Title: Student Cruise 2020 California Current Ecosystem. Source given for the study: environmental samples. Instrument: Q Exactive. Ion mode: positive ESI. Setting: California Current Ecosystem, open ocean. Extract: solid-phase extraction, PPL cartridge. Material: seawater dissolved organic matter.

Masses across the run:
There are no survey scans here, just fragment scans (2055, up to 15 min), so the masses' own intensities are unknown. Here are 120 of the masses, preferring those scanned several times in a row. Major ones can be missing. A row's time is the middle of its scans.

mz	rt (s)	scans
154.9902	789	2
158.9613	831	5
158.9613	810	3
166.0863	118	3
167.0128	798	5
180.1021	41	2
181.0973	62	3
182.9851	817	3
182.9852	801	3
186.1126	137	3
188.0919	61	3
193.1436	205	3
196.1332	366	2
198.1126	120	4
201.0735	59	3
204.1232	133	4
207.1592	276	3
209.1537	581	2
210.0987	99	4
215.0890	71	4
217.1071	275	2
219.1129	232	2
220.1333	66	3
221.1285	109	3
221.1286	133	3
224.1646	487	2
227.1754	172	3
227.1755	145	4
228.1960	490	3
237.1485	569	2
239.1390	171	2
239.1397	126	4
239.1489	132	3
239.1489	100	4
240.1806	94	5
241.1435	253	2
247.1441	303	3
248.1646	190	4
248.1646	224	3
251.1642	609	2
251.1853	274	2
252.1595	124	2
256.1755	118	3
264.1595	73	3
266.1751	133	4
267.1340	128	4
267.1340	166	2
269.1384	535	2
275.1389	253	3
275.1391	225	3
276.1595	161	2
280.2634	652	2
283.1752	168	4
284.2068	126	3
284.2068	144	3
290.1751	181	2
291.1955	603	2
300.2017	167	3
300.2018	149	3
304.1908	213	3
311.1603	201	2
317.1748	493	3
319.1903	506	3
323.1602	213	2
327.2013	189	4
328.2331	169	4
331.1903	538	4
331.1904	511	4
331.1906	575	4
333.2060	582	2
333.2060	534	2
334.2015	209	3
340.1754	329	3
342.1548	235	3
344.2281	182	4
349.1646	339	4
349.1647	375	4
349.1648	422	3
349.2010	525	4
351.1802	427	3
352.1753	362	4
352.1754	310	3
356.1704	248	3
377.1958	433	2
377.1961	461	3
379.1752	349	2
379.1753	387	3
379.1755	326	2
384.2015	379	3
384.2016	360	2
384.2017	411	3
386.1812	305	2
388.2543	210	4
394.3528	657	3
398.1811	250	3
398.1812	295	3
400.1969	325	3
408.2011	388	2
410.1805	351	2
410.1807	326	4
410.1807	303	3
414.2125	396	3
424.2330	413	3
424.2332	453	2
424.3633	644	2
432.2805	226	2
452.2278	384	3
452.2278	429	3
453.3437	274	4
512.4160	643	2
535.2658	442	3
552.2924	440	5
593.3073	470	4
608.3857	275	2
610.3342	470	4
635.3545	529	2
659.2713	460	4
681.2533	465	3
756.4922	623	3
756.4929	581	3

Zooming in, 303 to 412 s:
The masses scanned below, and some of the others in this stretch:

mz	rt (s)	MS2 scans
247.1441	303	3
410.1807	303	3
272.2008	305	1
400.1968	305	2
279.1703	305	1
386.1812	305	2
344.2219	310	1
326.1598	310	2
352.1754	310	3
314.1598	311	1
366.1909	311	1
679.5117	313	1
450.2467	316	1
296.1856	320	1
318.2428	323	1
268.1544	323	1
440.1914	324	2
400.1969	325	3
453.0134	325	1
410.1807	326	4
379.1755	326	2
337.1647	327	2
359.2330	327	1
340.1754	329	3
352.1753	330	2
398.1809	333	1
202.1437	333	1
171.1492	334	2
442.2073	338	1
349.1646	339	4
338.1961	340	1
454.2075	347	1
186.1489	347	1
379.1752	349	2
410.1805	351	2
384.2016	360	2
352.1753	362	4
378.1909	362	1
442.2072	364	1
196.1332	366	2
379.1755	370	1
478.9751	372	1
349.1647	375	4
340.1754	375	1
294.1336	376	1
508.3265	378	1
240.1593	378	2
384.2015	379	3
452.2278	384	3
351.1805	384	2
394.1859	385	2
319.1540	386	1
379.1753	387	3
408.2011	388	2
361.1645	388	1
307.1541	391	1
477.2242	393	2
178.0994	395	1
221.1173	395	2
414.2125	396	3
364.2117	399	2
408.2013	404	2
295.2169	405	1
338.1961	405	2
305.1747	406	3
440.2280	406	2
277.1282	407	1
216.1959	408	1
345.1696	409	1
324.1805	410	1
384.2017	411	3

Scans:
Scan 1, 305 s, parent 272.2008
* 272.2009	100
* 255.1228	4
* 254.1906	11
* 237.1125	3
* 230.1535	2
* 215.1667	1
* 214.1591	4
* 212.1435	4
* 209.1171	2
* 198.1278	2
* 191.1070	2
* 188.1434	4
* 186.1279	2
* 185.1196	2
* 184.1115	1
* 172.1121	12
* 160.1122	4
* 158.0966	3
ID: Ion formula C18H26NO+; adduct and structure open.
Annotated peaks: m/z 158.0966 C11H12N+; m/z 160.1122 C11H14N+; m/z 172.1121 C12H14N+; m/z 185.1196 C13H15N+•; m/z 186.1279 C13H16N+ (loss of C5H10O); m/z 188.1434 C13H18N+ (loss of C5H8O); m/z 198.1278 C14H16N+ (loss of C4H10O); m/z 212.1435 C15H18N+ (loss of C3H8O); m/z 214.1591 C15H20N+ (loss of C3H6O); m/z 215.1667 C15H21N+•; m/z 254.1906 C18H24N+ (loss of H2O); m/z 272.2009 C18H26NO+ precursor

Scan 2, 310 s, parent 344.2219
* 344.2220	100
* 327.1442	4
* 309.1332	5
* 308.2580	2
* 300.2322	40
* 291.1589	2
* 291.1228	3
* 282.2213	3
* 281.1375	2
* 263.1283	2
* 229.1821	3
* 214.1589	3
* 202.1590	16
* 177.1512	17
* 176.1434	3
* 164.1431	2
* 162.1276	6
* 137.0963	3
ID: Ion formula C21H30NO3+; adduct and structure open. Likely class: Pyridines and derivatives.
Annotated peaks: m/z 137.0963 C9H13O+; m/z 162.1276 C11H16N+; m/z 164.1431 C11H18N+; m/z 176.1434 C12H18N+; m/z 177.1512 C12H19N+•; m/z 202.1590 C14H20N+; m/z 214.1589 C15H20N+; m/z 300.2322 C20H30NO+ (loss of CO2); m/z 344.2220 C21H30NO3+ precursor

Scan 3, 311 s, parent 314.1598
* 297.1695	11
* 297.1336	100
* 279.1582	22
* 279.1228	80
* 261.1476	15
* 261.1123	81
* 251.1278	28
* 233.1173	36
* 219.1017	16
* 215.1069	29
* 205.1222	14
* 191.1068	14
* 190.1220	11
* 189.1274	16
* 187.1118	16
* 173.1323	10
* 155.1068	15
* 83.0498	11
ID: C15H24NO6+; most likely C15H20O6 as [M+NH4]+. No structure assigned.
Annotated peaks: m/z 83.0498 C5H7O+; m/z 155.1068 C9H15O2+; m/z 173.1323 C13H17+; m/z 187.1118 C13H15O+; m/z 189.1274 C13H17O+; m/z 191.1068 C12H15O2+; m/z 205.1222 C13H17O2+; m/z 215.1069 C14H15O2+; m/z 219.1017 C13H15O3+; m/z 233.1173 C14H17O3+; m/z 251.1278 C14H19O4+ (loss of CH5NO2); m/z 261.1123 C15H17O4+ (loss of 2 H2O + NH3); m/z 279.1228 C15H19O5+ (loss of H2O + NH3); m/z 297.1336 C15H21O6+ (loss of NH3)

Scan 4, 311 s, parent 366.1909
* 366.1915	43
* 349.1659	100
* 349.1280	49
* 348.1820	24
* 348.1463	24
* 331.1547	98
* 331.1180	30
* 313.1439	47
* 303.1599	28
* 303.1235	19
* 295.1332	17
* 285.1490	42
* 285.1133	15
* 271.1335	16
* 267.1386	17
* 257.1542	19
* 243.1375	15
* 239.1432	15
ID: Ion formula C19H28NO6+; adduct and structure open.
Annotated peaks: m/z 239.1432 C17H19O+; m/z 257.1542 C17H21O2+; m/z 267.1386 C18H19O2+; m/z 271.1335 C17H19O3+; m/z 285.1133 C17H17O4+; m/z 285.1490 C18H21O3+; m/z 295.1332 C19H19O3+; m/z 303.1235 C17H19O5+; m/z 303.1599 C18H23O4+ (loss of CH5NO2); m/z 313.1439 C19H21O4+ (loss of 2 H2O + NH3); m/z 331.1547 C19H23O5+ (loss of H2O + NH3); m/z 348.1820 C19H26NO5+ (loss of H2O); m/z 349.1659 C19H25O6+ (loss of NH3); m/z 366.1915 C19H28NO6+ precursor

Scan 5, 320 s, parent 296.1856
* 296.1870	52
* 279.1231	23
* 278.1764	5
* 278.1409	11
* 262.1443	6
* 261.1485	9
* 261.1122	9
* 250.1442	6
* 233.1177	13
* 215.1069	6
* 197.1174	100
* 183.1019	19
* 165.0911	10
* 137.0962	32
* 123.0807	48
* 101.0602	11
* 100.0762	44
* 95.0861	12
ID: Ion formula C16H26NO4+; adduct and structure open.
Annotated peaks: m/z 95.0861 C7H11+; m/z 100.0762 C5H10NO+; m/z 101.0602 C5H9O2+; m/z 137.0962 C9H13O+; m/z 165.0911 C10H13O2+; m/z 183.1019 C10H15O3+; m/z 197.1174 C11H17O3+ (loss of C5H9NO); m/z 215.1069 C14H15O2+; m/z 233.1177 C14H17O3+; m/z 250.1442 C14H20NO3+ (loss of C2H6O); m/z 261.1485 C16H21O3+ (loss of H2O + NH3); m/z 262.1443 C15H20NO3+; m/z 278.1764 C16H24NO3+ (loss of H2O); m/z 296.1870 C16H26NO4+ precursor

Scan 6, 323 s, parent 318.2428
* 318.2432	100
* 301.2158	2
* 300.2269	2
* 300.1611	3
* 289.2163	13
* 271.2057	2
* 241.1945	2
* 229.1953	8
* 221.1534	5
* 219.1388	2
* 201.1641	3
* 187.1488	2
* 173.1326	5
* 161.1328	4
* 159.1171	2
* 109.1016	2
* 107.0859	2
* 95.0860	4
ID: Ion formula C20H32NO2+; adduct and structure open.
Annotated peaks: m/z 95.0860 C7H11+; m/z 107.0859 C8H11+; m/z 109.1016 C8H13+; m/z 161.1328 C12H17+; m/z 173.1326 C13H17+; m/z 187.1488 C14H19+; m/z 201.1641 C15H21+; m/z 219.1388 C14H19O2+ (loss of C6H13N); m/z 221.1534 C14H21O2+ (loss of C6H11N); m/z 229.1953 C17H25+ (loss of C3H7NO2); m/z 271.2057 C19H27O+ (loss of CH5NO); m/z 289.2163 C19H29O2+ (loss of CH3N); m/z 318.2432 C20H32NO2+ precursor

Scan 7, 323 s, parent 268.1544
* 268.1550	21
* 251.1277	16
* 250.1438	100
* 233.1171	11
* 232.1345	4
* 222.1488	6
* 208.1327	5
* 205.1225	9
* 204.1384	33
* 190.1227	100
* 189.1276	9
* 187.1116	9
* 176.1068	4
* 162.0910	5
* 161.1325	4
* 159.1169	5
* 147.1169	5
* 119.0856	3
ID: C14H22NO4+; most likely C14H21NO4 as [M+H]+. No structure assigned.
Annotated peaks: m/z 147.1169 C11H15+; m/z 162.0910 C10H12NO+; m/z 187.1116 C13H15O+; m/z 189.1276 C13H17O+ (loss of CH5NO3); m/z 190.1227 C12H16NO+ (loss of C2H6O3); m/z 204.1384 C13H18NO+ (loss of CH2O2 + H2O); m/z 205.1225 C13H17O2+ (loss of CH5NO2); m/z 222.1488 C13H20NO2+ (loss of CH2O2); m/z 232.1345 C14H18NO2+ (loss of 2 H2O); m/z 233.1171 C14H17O3+ (loss of H2O + NH3); m/z 250.1438 C14H20NO3+ (loss of H2O); m/z 251.1277 C14H19O4+ (loss of NH3); m/z 268.1550 C14H22NO4+ precursor

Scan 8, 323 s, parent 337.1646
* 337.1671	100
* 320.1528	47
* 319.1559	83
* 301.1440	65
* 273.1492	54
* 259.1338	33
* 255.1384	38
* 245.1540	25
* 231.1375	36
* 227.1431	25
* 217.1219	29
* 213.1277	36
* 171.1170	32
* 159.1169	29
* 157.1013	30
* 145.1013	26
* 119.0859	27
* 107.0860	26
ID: Ion formula C18H25O6+; adduct and structure open.
Annotated peaks: m/z 107.0860 C8H11+; m/z 119.0859 C9H11+; m/z 157.1013 C12H13+; m/z 171.1170 C13H15+; m/z 213.1277 C15H17O+; m/z 227.1431 C16H19O+; m/z 245.1540 C16H21O2+ (loss of C2H4O4); m/z 255.1384 C17H19O2+; m/z 259.1338 C16H19O3+ (loss of C2H6O3); m/z 273.1492 C17H21O3+ (loss of CH2O2 + H2O); m/z 301.1440 C18H21O4+ (loss of 2 H2O); m/z 319.1559 C18H23O5+ (loss of H2O); m/z 337.1671 C18H25O6+ precursor

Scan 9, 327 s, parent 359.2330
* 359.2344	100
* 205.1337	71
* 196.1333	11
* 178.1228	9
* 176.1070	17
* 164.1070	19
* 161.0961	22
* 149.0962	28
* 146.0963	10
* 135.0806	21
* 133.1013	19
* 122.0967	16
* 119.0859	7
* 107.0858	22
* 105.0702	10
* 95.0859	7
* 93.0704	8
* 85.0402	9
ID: C21H31N2O3+; most likely C21H30N2O3 as [M+H]+. No structure assigned.
Annotated peaks: m/z 85.0402 C3H5N2O+; m/z 93.0704 C7H9+; m/z 95.0859 C7H11+; m/z 105.0702 C8H9+; m/z 107.0858 C8H11+; m/z 119.0859 C9H11+; m/z 122.0967 C8H12N+; m/z 135.0806 C9H11O+; m/z 146.0963 C10H12N+; m/z 149.0962 C10H13O+; m/z 161.0961 C11H13O+; m/z 164.1070 C10H14NO+; m/z 176.1070 C11H14NO+; m/z 178.1228 C11H16NO+; m/z 196.1333 C11H18NO2+; m/z 205.1337 C12H17N2O+; m/z 359.2344 C21H31N2O3+ precursor

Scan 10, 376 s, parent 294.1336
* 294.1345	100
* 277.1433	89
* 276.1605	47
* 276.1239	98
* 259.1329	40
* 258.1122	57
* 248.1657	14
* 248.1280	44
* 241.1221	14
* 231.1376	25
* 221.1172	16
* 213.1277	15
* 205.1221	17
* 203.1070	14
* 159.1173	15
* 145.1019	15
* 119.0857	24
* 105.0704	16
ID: Ion formula C15H20NO5+; adduct and structure open.
Annotated peaks: m/z 105.0704 C8H9+; m/z 119.0857 C9H11+; m/z 203.1070 C13H15O2+ (loss of C2H5NO3); m/z 205.1221 C13H17O2+ (loss of C2H3NO3); m/z 221.1172 C13H17O3+ (loss of C2H3NO2); m/z 248.1280 C14H18NO3+ (loss of CH2O2); m/z 276.1239 C15H18NO4+ (loss of H2O); m/z 294.1345 C15H20NO5+ precursor

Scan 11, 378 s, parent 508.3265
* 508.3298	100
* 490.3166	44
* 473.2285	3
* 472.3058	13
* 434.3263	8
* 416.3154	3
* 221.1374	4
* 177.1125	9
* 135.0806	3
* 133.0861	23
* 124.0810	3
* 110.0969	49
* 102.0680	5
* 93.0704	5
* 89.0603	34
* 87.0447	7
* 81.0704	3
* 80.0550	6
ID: Ion formula C28H46NO7+; adduct and structure open.
Annotated peaks: m/z 81.0704 C6H9+; m/z 87.0447 C4H7O2+; m/z 93.0704 C7H9+; m/z 110.0969 C7H12N+; m/z 135.0806 C9H11O+; m/z 472.3058 C28H42NO5+ (loss of 2 H2O); m/z 490.3166 C28H44NO6+ (loss of H2O); m/z 508.3298 C28H46NO7+ precursor

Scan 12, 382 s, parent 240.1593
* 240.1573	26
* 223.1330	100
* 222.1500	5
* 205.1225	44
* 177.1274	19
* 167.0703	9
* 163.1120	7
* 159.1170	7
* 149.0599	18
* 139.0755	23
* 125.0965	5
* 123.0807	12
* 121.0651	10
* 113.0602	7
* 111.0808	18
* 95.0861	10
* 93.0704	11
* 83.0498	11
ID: Ion formula C13H22NO3+; adduct and structure open.
Annotated peaks: m/z 83.0498 C5H7O+; m/z 93.0704 C7H9+; m/z 95.0861 C7H11+; m/z 111.0808 C7H11O+; m/z 113.0602 C6H9O2+; m/z 121.0651 C8H9O+; m/z 125.0965 C8H13O+; m/z 139.0755 C8H11O2+; m/z 163.1120 C11H15O+ (loss of C2H7NO2); m/z 167.0703 C9H11O3+ (loss of C4H11N); m/z 177.1274 C12H17O+ (loss of CH5NO2); m/z 205.1225 C13H17O2+ (loss of H2O + NH3); m/z 222.1500 C13H20NO2+ (loss of H2O); m/z 223.1330 C13H19O3+ (loss of NH3); m/z 240.1573 C13H22NO3+ precursor

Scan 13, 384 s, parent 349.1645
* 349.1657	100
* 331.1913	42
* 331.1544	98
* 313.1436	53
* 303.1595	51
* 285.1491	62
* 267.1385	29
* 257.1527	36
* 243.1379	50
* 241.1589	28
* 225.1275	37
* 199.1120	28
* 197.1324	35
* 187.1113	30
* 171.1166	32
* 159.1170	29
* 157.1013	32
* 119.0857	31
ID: Ion formula C19H25O6+; adduct and structure open.
Annotated peaks: m/z 119.0857 C9H11+; m/z 157.1013 C12H13+; m/z 171.1166 C13H15+; m/z 197.1324 C15H17+; m/z 199.1120 C14H15O+; m/z 225.1275 C16H17O+; m/z 241.1589 C17H21O+; m/z 243.1379 C16H19O2+; m/z 267.1385 C18H19O2+; m/z 285.1491 C18H21O3+ (loss of CH2O2 + H2O); m/z 303.1595 C18H23O4+ (loss of CH2O2); m/z 313.1436 C19H21O4+ (loss of 2 H2O); m/z 331.1544 C19H23O5+ (loss of H2O); m/z 349.1657 C19H25O6+ precursor

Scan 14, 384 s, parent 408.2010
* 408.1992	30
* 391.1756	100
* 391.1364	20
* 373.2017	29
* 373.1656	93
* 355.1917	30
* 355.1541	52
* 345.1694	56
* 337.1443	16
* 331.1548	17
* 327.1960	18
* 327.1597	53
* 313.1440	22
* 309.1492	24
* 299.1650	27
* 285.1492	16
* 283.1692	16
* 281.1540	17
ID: C21H30NO7+; most likely C21H26O7 as [M+NH4]+. No structure assigned.
Annotated peaks: m/z 281.1540 C19H21O2+; m/z 285.1492 C18H21O3+; m/z 299.1650 C19H23O3+; m/z 309.1492 C20H21O3+; m/z 313.1440 C19H21O4+; m/z 327.1597 C20H23O4+; m/z 331.1548 C19H23O5+ (loss of C2H7NO2); m/z 337.1443 C21H21O4+; m/z 355.1541 C21H23O5+ (loss of 2 H2O + NH3); m/z 373.1656 C21H25O6+ (loss of H2O + NH3); m/z 391.1756 C21H27O7+ (loss of NH3); m/z 408.1992 C21H30NO7+ precursor

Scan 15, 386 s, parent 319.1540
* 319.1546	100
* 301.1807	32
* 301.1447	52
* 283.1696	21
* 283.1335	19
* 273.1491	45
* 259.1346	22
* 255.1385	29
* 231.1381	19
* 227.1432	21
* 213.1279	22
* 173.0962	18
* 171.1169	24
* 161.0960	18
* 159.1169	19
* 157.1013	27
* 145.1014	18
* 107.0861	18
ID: Ion formula C18H23O5+; adduct and structure open. Possibly formed in the source.
Annotated peaks: m/z 107.0861 C8H11+; m/z 157.1013 C12H13+; m/z 161.0960 C11H13O+; m/z 171.1169 C13H15+; m/z 173.0962 C12H13O+; m/z 213.1279 C15H17O+; m/z 227.1432 C16H19O+ (loss of C2H4O4); m/z 231.1381 C15H19O2+ (loss of C3H4O3); m/z 255.1385 C17H19O2+ (loss of CH2O2 + H2O); m/z 259.1346 C16H19O3+ (loss of C2H4O2); m/z 273.1491 C17H21O3+ (loss of CH2O2); m/z 283.1335 C18H19O3+ (loss of 2 H2O); m/z 301.1447 C18H21O4+ (loss of H2O); m/z 319.1546 C18H23O5+ precursor

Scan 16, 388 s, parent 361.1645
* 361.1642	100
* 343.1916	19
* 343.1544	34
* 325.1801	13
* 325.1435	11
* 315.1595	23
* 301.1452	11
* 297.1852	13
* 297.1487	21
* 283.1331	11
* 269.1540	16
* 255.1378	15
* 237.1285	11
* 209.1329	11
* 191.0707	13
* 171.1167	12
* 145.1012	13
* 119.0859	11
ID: Ion formula C20H25O6+; adduct and structure open.
Annotated peaks: m/z 119.0859 C9H11+; m/z 171.1167 C13H15+; m/z 191.0707 C11H11O3+; m/z 209.1329 C16H17+; m/z 237.1285 C17H17O+; m/z 255.1378 C17H19O2+; m/z 269.1540 C18H21O2+ (loss of C2H4O4); m/z 283.1331 C18H19O3+ (loss of C2H6O3); m/z 297.1487 C19H21O3+ (loss of CH2O2 + H2O); m/z 301.1452 C18H21O4+ (loss of C2H4O2); m/z 315.1595 C19H23O4+ (loss of CH2O2); m/z 325.1435 C20H21O4+ (loss of 2 H2O); m/z 343.1544 C20H23O5+ (loss of H2O); m/z 361.1642 C20H25O6+ precursor

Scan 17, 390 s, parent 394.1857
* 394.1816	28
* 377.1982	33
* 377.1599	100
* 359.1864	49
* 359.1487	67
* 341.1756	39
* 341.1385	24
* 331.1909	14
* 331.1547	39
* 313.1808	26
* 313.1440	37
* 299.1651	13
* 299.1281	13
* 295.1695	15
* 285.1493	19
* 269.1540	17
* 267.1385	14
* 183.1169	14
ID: C20H28NO7+; most likely C20H24O7 as [M+NH4]+. No structure assigned.
Annotated peaks: m/z 183.1169 C14H15+; m/z 267.1385 C18H19O2+; m/z 269.1540 C18H21O2+; m/z 285.1493 C18H21O3+; m/z 299.1281 C18H19O4+; m/z 299.1651 C19H23O3+ (loss of CH5NO4); m/z 313.1440 C19H21O4+; m/z 331.1547 C19H23O5+ (loss of CH5NO2); m/z 341.1385 C20H21O5+ (loss of 2 H2O + NH3); m/z 377.1599 C20H25O7+ (loss of NH3)

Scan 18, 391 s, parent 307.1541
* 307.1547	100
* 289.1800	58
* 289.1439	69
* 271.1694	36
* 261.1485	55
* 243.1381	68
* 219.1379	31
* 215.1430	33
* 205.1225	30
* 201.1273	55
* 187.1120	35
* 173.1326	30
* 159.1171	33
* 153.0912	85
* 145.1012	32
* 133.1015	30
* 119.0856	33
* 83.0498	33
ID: C17H23O5+; most likely C17H22O5 as [M+H]+. No structure assigned.
Annotated peaks: m/z 83.0498 C5H7O+; m/z 119.0856 C9H11+; m/z 153.0912 C9H13O2+; m/z 173.1326 C13H17+; m/z 187.1120 C13H15O+; m/z 201.1273 C14H17O+; m/z 205.1225 C13H17O2+; m/z 215.1430 C15H19O+ (loss of C2H4O4); m/z 219.1379 C14H19O2+ (loss of C3H4O3); m/z 243.1381 C16H19O2+ (loss of CH2O2 + H2O); m/z 261.1485 C16H21O3+ (loss of CH2O2); m/z 289.1439 C17H21O4+ (loss of H2O); m/z 307.1547 C17H23O5+ precursor

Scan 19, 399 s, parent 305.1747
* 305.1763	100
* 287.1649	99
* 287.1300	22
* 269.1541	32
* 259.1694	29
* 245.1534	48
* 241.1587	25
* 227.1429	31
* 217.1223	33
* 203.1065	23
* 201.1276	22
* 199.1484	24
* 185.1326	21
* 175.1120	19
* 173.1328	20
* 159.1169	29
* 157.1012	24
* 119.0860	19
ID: Ion formula C18H25O4+; adduct and structure open.
Annotated peaks: m/z 119.0860 C9H11+; m/z 157.1012 C12H13+; m/z 173.1328 C13H17+; m/z 175.1120 C12H15O+; m/z 185.1326 C14H17+; m/z 199.1484 C15H19+; m/z 201.1276 C14H17O+; m/z 203.1065 C13H15O2+; m/z 217.1223 C14H17O2+ (loss of C4H8O2); m/z 227.1429 C16H19O+ (loss of C2H6O3); m/z 241.1587 C17H21O+ (loss of CH2O2 + H2O); m/z 259.1694 C17H23O2+ (loss of CH2O2); m/z 269.1541 C18H21O2+ (loss of 2 H2O); m/z 287.1649 C18H23O3+ (loss of H2O); m/z 305.1763 C18H25O4+ precursor

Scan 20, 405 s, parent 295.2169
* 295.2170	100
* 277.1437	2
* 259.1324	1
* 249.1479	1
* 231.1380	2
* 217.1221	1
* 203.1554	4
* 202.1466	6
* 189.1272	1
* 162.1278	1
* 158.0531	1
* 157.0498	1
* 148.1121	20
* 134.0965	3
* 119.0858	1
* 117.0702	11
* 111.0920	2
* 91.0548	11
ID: Ion formula C20H27N2+; adduct and structure open.
Annotated peaks: m/z 91.0548 C7H7+; m/z 111.0920 C6H11N2+; m/z 117.0702 C9H9+; m/z 119.0858 C9H11+; m/z 134.0965 C9H12N+; m/z 148.1121 C10H14N+; m/z 162.1278 C11H16N+; m/z 202.1466 C13H18N2+•; m/z 203.1554 C13H19N2+ (loss of C7H8); m/z 295.2170 C20H27N2+ precursor

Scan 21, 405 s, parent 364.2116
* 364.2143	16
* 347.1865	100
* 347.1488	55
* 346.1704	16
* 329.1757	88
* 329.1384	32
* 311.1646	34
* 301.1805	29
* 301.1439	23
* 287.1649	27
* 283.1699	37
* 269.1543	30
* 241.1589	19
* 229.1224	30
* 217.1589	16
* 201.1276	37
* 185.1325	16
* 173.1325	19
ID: C20H30NO5+; most likely C20H26O5 as [M+NH4]+. No structure assigned.
Annotated peaks: m/z 173.1325 C13H17+; m/z 185.1325 C14H17+; m/z 201.1276 C14H17O+; m/z 217.1589 C15H21O+; m/z 229.1224 C15H17O2+; m/z 241.1589 C17H21O+; m/z 269.1543 C18H21O2+; m/z 283.1699 C19H23O2+; m/z 287.1649 C18H23O3+ (loss of C2H7NO2); m/z 301.1439 C18H21O4+; m/z 301.1805 C19H25O3+ (loss of CH5NO2); m/z 311.1646 C20H23O3+ (loss of 2 H2O + NH3); m/z 329.1757 C20H25O4+ (loss of H2O + NH3); m/z 347.1865 C20H27O5+ (loss of NH3); m/z 364.2143 C20H30NO5+ precursor

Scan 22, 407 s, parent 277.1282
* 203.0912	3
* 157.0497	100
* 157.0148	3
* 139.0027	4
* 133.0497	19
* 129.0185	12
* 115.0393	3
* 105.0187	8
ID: [M+H]+, C12H20O7, CCOC(=O)CC(O)(CC(=O)OCC)C(=O)OCC, Triethyl citrate [level 2]. (Carboxylic acids and derivatives).
Annotated peaks: m/z 105.0187 C3H5O4+; m/z 115.0393 C5H7O3+; m/z 129.0185 C5H5O4+; m/z 133.0497 C5H9O4+; m/z 157.0497 C7H9O4+; m/z 203.0912 C9H15O5+ (loss of C3H6O2)

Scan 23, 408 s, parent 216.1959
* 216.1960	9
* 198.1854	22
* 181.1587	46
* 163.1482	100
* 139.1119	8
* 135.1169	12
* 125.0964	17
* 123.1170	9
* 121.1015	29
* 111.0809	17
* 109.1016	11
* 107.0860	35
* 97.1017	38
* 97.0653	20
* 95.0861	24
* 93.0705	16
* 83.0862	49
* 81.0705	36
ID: Ion formula C12H26NO2+; adduct and structure open.
Annotated peaks: m/z 81.0705 C6H9+; m/z 83.0862 C6H11+; m/z 93.0705 C7H9+; m/z 95.0861 C7H11+; m/z 97.0653 C6H9O+; m/z 97.1017 C7H13+; m/z 107.0860 C8H11+; m/z 109.1016 C8H13+; m/z 111.0809 C7H11O+; m/z 123.1170 C9H15+; m/z 135.1169 C10H15+; m/z 139.1119 C9H15O+; m/z 163.1482 C12H19+ (loss of 2 H2O + NH3); m/z 181.1587 C12H21O+ (loss of H2O + NH3); m/z 198.1854 C12H24NO+ (loss of H2O); m/z 216.1960 C12H26NO2+ precursor

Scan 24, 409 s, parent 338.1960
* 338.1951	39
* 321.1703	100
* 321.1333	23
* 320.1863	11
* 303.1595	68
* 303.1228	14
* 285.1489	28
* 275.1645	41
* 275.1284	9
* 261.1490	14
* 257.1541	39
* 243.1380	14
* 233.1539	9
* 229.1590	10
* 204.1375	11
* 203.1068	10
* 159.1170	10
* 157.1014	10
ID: C18H28NO5+; most likely C18H24O5 as [M+NH4]+. No structure assigned.
Annotated peaks: m/z 157.1014 C12H13+; m/z 203.1068 C13H15O2+; m/z 229.1590 C16H21O+; m/z 233.1539 C15H21O2+; m/z 243.1380 C16H19O2+; m/z 257.1541 C17H21O2+; m/z 261.1490 C16H21O3+ (loss of C2H7NO2); m/z 275.1284 C16H19O4+; m/z 275.1645 C17H23O3+ (loss of CH5NO2); m/z 285.1489 C18H21O3+ (loss of 2 H2O + NH3); m/z 303.1595 C18H23O4+ (loss of H2O + NH3); m/z 320.1863 C18H26NO4+ (loss of H2O); m/z 321.1703 C18H25O5+ (loss of NH3); m/z 338.1951 C18H28NO5+ precursor

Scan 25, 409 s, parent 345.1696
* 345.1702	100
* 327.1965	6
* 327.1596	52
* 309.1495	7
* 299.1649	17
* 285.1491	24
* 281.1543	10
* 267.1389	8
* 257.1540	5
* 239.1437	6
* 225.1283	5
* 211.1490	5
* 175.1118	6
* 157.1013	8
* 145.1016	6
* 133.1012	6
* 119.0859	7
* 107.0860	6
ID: Ion formula C20H25O5+; adduct and structure open.
Annotated peaks: m/z 107.0860 C8H11+; m/z 119.0859 C9H11+; m/z 157.1013 C12H13+; m/z 175.1118 C12H15O+; m/z 211.1490 C16H19+; m/z 225.1283 C16H17O+; m/z 239.1437 C17H19O+; m/z 257.1540 C17H21O2+ (loss of C3H4O3); m/z 267.1389 C18H19O2+ (loss of C2H6O3); m/z 281.1543 C19H21O2+ (loss of CH2O2 + H2O); m/z 285.1491 C18H21O3+ (loss of C2H4O2); m/z 299.1649 C19H23O3+ (loss of CH2O2); m/z 309.1495 C20H21O3+ (loss of 2 H2O); m/z 327.1596 C20H23O4+ (loss of H2O); m/z 345.1702 C20H25O5+ precursor

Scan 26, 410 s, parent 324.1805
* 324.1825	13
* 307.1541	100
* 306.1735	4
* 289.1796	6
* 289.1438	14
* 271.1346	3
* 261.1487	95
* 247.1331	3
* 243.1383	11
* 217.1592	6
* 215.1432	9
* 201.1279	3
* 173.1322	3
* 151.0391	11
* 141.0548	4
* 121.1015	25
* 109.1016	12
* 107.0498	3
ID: C17H26NO5+; most likely C17H22O5 as [M+NH4]+. No structure assigned.
Annotated peaks: m/z 109.1016 C8H13+; m/z 141.0548 C7H9O3+; m/z 151.0391 C8H7O3+; m/z 215.1432 C15H19O+; m/z 217.1592 C15H21O+; m/z 243.1383 C16H19O2+; m/z 261.1487 C16H21O3+ (loss of CH5NO2); m/z 289.1438 C17H21O4+ (loss of H2O + NH3); m/z 307.1541 C17H23O5+ (loss of NH3); m/z 324.1825 C17H26NO5+ precursor

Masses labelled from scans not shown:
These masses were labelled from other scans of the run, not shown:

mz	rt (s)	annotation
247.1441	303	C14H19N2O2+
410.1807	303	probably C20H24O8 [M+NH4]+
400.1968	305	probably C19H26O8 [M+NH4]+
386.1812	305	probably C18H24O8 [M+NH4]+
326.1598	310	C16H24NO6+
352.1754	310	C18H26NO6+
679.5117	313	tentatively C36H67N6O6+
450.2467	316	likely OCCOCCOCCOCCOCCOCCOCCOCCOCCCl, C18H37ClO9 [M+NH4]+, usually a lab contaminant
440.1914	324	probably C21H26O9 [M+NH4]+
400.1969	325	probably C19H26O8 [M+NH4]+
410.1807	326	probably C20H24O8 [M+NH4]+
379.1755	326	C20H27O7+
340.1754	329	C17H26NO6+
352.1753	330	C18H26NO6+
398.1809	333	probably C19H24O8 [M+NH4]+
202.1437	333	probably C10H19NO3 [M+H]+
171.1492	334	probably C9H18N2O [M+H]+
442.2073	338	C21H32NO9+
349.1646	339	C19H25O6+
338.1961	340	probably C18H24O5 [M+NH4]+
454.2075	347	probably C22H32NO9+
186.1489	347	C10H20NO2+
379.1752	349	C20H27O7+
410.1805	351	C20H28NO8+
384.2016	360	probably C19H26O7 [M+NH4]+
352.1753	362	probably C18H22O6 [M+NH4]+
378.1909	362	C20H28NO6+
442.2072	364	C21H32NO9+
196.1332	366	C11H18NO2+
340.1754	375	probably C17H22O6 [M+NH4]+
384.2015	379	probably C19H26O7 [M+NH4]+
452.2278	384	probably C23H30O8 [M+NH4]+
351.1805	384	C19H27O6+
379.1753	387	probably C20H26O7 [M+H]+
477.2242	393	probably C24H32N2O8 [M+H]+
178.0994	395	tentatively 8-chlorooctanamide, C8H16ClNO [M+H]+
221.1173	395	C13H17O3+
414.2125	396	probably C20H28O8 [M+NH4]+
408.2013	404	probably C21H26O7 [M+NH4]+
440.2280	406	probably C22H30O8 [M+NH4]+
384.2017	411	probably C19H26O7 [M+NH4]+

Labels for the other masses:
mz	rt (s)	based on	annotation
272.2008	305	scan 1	C18H26NO+
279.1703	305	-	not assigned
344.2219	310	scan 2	C21H30NO3+
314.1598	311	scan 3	probably C15H20O6 [M+NH4]+
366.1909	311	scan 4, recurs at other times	C19H28NO6+ (perhaps background, or a peak's tail)
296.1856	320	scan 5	C16H26NO4+
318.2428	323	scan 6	C20H32NO2+
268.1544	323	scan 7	probably C14H21NO4 [M+H]+
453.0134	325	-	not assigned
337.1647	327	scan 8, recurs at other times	C18H25O6+ (perhaps background, or a peak's tail)
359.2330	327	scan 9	probably C21H30N2O3 [M+H]+
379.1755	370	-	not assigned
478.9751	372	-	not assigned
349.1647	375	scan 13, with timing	probably [M+H-H2O]+ of the molecule that gives 384.2015 (C19H26O7)
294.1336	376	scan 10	C15H20NO5+
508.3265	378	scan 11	C28H46NO7+
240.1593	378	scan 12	C13H22NO3+
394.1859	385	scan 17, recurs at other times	probably C20H24O7 [M+NH4]+ (perhaps background, or a peak's tail)
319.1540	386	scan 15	C18H23O5+
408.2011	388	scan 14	probably C21H26O7 [M+NH4]+
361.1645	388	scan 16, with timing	probably [M+H-H2O]+ of the molecule that gives 379.1753 (C20H26O7)
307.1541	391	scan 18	probably C17H22O5 [M+H]+
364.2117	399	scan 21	probably C20H26O5 [M+NH4]+
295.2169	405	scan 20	C20H27N2+
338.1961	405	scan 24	probably C18H24O5 [M+NH4]+
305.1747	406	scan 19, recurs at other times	C18H25O4+ (perhaps background, or a peak's tail)
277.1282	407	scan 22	putatively Triethyl citrate, C12H20O7 [M+H]+, usually a lab contaminant
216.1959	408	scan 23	C12H26NO2+
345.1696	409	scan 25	C20H25O5+
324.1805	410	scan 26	probably C17H22O5 [M+NH4]+

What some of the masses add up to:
- At 379 s, 2 masses probably come from one molecule, C19H26O7: 384.2015 [M+NH4]+ and 349.1647 [M+H-H2O]+.
- At 387 s, 2 masses probably come from one molecule, C20H26O7: 379.1753 [M+H]+ and 361.1645 [M+H-H2O]+.